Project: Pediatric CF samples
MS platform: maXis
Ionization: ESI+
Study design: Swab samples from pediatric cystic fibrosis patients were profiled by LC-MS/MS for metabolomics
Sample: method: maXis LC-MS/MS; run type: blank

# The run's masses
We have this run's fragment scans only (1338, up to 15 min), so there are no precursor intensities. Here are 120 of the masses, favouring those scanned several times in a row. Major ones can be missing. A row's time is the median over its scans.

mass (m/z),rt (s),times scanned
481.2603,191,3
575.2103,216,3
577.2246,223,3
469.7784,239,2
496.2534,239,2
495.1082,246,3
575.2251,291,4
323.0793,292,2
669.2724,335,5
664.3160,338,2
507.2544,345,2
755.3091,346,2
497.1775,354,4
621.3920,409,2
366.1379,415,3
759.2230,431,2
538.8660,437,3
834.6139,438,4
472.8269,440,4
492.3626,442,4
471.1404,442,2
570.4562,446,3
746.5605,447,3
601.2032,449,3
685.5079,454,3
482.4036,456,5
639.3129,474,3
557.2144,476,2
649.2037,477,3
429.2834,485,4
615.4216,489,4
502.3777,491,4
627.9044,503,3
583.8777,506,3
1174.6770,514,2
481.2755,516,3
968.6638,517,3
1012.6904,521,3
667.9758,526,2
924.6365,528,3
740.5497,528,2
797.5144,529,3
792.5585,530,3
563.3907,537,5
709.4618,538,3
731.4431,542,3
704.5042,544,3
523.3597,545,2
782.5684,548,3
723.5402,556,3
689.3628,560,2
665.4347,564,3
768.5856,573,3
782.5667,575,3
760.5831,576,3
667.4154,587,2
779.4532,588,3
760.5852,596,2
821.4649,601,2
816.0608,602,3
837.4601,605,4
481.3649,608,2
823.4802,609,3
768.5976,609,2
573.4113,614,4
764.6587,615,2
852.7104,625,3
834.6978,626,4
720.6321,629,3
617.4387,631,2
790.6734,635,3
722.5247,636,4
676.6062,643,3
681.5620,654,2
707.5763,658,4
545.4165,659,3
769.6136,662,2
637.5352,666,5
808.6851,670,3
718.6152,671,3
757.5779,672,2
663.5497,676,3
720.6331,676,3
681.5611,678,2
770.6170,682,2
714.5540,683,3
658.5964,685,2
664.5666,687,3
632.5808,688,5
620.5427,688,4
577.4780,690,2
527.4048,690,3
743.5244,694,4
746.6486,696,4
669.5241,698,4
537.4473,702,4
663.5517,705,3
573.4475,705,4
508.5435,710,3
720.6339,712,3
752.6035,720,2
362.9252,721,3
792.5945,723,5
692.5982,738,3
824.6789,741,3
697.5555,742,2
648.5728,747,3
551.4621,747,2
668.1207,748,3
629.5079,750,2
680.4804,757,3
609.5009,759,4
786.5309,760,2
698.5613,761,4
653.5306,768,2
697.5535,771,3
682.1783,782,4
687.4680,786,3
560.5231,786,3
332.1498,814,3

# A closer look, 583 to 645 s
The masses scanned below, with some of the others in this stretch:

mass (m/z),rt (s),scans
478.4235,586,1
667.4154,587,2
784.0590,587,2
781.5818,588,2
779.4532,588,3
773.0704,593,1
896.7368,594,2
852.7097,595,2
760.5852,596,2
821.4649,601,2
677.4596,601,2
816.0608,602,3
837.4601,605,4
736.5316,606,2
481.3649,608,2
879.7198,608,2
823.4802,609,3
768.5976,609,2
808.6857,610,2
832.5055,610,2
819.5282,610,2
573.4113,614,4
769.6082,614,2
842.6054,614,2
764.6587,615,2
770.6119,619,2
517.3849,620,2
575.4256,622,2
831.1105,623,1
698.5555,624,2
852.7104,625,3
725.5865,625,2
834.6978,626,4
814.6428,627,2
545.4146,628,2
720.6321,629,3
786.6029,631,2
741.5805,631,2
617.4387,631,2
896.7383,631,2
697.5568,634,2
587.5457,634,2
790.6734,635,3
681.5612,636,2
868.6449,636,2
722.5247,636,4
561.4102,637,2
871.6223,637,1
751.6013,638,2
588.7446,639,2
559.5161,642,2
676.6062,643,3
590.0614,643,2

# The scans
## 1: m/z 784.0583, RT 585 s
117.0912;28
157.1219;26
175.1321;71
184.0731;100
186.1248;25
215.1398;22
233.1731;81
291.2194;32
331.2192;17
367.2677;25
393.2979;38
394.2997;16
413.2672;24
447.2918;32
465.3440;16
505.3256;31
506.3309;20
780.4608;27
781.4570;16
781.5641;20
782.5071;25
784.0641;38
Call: Low-mass fragments fit 157.1219 C9H17O2+, 117.0912 C6H13O2+. No formula scored well. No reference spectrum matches.

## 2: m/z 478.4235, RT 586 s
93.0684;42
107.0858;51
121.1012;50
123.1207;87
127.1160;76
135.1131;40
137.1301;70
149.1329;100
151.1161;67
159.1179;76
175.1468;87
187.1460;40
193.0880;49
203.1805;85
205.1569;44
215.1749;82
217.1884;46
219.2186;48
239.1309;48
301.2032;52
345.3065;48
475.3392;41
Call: Ion formula C30H56NO3+; adduct and structure open.

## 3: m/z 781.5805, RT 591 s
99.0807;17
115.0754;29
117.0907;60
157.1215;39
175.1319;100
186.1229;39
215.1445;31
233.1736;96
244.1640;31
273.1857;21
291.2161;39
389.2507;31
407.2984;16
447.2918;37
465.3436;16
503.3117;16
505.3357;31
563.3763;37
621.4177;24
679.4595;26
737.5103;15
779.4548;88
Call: Low-mass fragments fit 117.0907 C6H13O2+, 115.0754 C6H11O2+, 99.0807 C6H11O+. No formula scored well. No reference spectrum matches.

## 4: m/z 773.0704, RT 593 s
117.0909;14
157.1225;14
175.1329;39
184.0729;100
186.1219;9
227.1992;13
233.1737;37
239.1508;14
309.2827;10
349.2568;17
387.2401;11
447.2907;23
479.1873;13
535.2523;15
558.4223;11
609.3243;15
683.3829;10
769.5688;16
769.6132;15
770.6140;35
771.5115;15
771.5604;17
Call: Low-mass fragments fit 157.1225 C9H17O2+, 117.0909 C6H13O2+. No formula scored well. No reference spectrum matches.

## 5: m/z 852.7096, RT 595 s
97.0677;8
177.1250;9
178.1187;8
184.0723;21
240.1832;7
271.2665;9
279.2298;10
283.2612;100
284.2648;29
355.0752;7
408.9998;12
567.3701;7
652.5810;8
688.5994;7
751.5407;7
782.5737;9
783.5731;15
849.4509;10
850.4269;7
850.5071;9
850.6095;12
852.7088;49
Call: Tentative composition C54H94NO6+.
Peaks: 279.2298 C18H31O2+ | 283.2612 C18H35O2+ | 688.5994 C47H78NO2+ | 852.7088 C54H94NO6+ (precursor)

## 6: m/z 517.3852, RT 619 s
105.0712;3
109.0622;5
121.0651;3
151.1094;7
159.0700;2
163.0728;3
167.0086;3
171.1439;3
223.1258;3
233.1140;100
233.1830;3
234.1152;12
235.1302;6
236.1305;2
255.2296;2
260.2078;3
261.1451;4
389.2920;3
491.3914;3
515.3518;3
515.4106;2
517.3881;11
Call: Tentative composition C30H54NaO5+. This ion alone may not settle the call.
Peaks: 109.0622 C5H10NaO+ | 151.1094 C8H16NaO+ | 233.1140 C12H18NaO3+ | 235.1302 C12H20NaO3+ | 261.1451 C14H22NaO3+ | 517.3881 C30H54NaO5+ (precursor)

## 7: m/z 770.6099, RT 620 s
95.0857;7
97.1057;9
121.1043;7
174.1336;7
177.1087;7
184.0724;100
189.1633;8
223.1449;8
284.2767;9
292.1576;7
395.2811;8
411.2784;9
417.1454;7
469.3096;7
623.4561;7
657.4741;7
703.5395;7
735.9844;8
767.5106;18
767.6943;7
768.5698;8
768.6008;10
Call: Low-mass fragments fit 174.1336 C6H16N5O+, 95.0857 C7H11+. No formula scored well. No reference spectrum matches.

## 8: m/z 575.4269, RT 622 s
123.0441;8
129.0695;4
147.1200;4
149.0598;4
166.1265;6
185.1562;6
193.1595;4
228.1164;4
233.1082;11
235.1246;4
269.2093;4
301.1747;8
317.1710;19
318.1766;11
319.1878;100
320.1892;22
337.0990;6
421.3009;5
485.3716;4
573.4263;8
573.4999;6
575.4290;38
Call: Tentative composition C35H59O6+. A better scan would help confirm this.
Peaks: 123.0441 C7H7O2+ | 129.0695 C10H9+ | 269.2093 C16H29O3+ | 319.1878 C19H27O4+

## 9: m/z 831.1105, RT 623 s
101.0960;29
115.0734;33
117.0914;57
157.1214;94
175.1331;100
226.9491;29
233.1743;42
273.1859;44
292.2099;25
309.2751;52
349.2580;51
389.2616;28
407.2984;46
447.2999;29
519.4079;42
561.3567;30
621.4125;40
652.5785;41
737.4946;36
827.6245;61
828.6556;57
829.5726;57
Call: Low-mass fragments fit 117.0914 C6H13O2+, 101.0960 C6H13O+. No formula scored well. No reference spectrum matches.

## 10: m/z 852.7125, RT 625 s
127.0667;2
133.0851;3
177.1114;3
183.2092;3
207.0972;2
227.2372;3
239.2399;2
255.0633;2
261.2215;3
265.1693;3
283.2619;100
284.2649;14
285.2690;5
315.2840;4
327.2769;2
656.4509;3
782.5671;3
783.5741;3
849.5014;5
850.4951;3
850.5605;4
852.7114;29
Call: Tentative composition C47H98NO11+.
Possible structures for C47H94O11 [M+NH4]+ (probability): CCCCCCCCCCCCCCCC(=O)OCCOCCOCCOCCOCCOCCOCCOCCOCCOCCCCCCCCCCCCC (0.52) | something else (0.48)
Peaks: 283.2619 C18H35O2+ | 852.7114 C47H98NO11+ (precursor)

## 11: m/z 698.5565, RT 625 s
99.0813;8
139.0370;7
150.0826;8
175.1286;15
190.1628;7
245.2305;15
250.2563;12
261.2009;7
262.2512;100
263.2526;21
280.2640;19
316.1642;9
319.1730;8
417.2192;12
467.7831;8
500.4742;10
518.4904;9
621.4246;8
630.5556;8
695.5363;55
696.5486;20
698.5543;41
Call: Likely the lipid HexCer 34:2;O2 (C40H75NO8, [M+H]+).

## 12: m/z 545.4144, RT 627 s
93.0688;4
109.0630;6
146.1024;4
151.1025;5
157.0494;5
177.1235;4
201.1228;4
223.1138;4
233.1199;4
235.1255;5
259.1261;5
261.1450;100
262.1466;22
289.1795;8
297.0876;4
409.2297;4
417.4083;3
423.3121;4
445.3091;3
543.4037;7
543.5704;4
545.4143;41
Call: Tentative composition C32H58NaO5+. A better scan would help confirm this.
Peaks: 109.0630 C5H10NaO+ | 157.0494 C7H9O4+ | 177.1235 C10H18NaO+ | 261.1450 C14H22NaO3+ | 289.1795 C18H25O3+ | 545.4143 C32H58NaO5+ (precursor)

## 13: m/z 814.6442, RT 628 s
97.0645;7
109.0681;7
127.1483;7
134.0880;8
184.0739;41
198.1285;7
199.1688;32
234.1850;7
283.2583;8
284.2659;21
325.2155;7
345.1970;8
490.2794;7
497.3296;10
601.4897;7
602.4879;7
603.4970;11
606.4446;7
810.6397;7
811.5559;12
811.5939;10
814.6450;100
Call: Low-mass fragments fit 127.1483 C9H19+, 97.0645 C6H9O+. No formula scored well. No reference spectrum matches.

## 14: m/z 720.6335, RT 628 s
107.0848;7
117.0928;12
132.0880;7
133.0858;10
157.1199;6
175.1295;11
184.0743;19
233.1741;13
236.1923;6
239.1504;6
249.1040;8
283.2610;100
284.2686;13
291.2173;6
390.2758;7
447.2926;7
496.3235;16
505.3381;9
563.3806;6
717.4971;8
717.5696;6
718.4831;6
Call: Tentative composition C41H86NO8+.
Peaks: 107.0848 C8H11+ | 233.1741 C12H25O4+ | 283.2610 C18H35O2+ | 291.2173 C15H31O5+

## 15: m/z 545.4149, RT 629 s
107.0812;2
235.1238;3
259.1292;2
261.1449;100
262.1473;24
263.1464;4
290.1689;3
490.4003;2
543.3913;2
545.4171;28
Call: Tentative composition C32H58NaO5+. A better scan would help confirm this.
Peaks: 261.1449 C14H22NaO3+ | 545.4171 C32H58NaO5+ (precursor)

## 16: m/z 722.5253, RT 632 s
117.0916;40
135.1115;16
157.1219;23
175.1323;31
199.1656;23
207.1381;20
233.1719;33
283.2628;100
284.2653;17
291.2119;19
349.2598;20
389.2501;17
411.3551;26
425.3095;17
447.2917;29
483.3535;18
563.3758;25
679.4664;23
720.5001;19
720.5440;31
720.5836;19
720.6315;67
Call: Low-mass fragments fit 157.1219 C9H17O2+. No formula scored well. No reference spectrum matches.

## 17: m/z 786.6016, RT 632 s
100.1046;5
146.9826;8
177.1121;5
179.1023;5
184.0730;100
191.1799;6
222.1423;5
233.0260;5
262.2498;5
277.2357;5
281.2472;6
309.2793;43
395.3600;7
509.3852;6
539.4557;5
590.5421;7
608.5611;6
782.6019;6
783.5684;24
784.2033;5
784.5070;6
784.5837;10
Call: Tentative composition C44H85NO8P+. A better scan would help confirm this.
Peaks: 184.0730 C5H15NO4P+ | 277.2357 C15H33O4+ | 281.2472 C18H33O2+ | 309.2793 C20H37O2+ | 539.4557 C33H64O3P+ | 608.5611 C38H74NO4+

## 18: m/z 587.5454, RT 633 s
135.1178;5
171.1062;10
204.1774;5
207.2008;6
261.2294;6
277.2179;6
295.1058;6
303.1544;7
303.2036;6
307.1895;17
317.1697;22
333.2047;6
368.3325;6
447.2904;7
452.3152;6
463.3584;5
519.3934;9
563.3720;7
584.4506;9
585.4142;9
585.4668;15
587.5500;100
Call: Tentative composition C36H72N2NaO2+. This ion alone may not settle the call.

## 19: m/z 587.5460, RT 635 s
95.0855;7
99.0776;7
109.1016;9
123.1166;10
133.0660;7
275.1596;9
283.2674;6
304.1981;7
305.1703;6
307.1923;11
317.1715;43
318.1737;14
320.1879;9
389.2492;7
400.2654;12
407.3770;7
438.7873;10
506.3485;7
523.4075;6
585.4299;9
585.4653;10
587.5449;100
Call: Tentative composition C36H72N2NaO2+. This ion alone may not settle the call.

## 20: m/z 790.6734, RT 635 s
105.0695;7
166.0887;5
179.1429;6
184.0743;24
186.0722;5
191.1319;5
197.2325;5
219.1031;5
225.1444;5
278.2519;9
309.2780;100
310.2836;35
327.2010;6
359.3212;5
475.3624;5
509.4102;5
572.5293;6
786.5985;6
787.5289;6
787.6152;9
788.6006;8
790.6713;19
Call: Tentative composition C45H92NO9+. A better scan would help confirm this.
Peaks: 105.0695 C8H9+ | 179.1429 C12H19O+ | 309.2780 C20H37O2+ | 327.2010 C14H31O8+ | 475.3624 C26H51O7+ | 790.6713 C45H92NO9+ (precursor)

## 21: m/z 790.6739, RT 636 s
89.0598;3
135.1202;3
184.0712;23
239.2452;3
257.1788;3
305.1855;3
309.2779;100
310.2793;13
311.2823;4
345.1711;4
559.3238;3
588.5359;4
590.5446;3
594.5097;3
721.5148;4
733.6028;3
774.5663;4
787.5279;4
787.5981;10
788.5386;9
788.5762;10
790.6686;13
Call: Tentative composition C45H92NO9+. A better scan would help confirm this.
Peaks: 309.2779 C20H37O2+ | 790.6686 C45H92NO9+ (precursor)

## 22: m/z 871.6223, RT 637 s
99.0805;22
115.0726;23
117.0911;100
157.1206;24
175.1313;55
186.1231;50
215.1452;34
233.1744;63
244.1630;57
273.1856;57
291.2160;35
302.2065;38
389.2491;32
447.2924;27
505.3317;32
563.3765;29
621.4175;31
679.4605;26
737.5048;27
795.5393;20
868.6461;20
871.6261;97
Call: Low-mass fragments fit 117.0911 C6H13O2+, 99.0805 C6H11O+. No formula scored well. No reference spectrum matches.

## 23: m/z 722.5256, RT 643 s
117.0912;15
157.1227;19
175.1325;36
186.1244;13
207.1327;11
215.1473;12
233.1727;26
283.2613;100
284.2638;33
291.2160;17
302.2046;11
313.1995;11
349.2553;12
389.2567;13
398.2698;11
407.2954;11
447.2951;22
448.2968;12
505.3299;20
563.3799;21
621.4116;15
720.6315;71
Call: Low-mass fragments fit 117.0912 C6H13O2+. No formula scored well. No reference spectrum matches.

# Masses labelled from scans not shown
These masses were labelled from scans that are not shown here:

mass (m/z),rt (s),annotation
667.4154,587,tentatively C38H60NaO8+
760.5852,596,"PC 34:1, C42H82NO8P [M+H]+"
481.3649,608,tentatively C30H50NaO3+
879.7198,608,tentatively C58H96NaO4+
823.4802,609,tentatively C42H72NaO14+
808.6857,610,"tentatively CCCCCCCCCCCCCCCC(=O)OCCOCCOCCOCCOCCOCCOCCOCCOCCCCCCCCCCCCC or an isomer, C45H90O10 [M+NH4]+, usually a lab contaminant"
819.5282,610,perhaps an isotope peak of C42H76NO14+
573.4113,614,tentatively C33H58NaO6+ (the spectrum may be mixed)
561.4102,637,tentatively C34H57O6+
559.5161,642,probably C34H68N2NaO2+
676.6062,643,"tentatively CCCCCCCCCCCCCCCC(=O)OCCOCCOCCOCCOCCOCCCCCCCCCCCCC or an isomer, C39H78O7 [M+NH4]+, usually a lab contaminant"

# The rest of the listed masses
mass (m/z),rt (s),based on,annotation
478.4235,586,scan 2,probably C30H56NO3+
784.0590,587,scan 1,unassigned
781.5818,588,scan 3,unassigned
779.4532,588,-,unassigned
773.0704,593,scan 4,unassigned
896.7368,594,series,"likely a PEG-type polymer or detergent, in a series with steps of C2H4O"
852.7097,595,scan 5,"tentatively C54H94NO6+, in a PEG-type series, so probably a contaminant"
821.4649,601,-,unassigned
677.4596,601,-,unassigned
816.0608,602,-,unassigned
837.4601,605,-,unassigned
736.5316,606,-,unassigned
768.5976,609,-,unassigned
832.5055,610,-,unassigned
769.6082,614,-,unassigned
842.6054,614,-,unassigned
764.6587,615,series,"likely a PEG-type polymer or detergent, in a series with steps of C2H4O"
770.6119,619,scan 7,unassigned
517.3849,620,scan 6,tentatively C30H54NaO5+
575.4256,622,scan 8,tentatively C35H59O6+
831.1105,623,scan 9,unassigned
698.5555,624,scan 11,"likely HexCer 34:2;O2, C40H75NO8 [M+H]+"
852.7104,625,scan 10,"tentatively C47H98NO11+, in a PEG-type series, so probably a contaminant"
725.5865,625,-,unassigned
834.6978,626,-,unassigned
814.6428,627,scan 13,unassigned
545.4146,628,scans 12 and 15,tentatively C32H58NaO5+
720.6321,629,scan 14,"tentatively C41H86NO8+, in a PEG-type series, so probably a contaminant"
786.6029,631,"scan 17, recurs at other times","tentatively C44H85NO8P+ (perhaps background, or a peak's tail)"
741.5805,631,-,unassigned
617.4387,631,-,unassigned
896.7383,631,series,"likely a PEG-type polymer or detergent, in a series with steps of C2H4O"
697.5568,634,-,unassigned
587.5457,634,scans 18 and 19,tentatively C36H72N2NaO2+
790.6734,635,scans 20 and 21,tentatively C45H92NO9+
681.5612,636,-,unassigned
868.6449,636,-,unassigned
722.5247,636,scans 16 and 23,unassigned
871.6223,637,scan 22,unassigned
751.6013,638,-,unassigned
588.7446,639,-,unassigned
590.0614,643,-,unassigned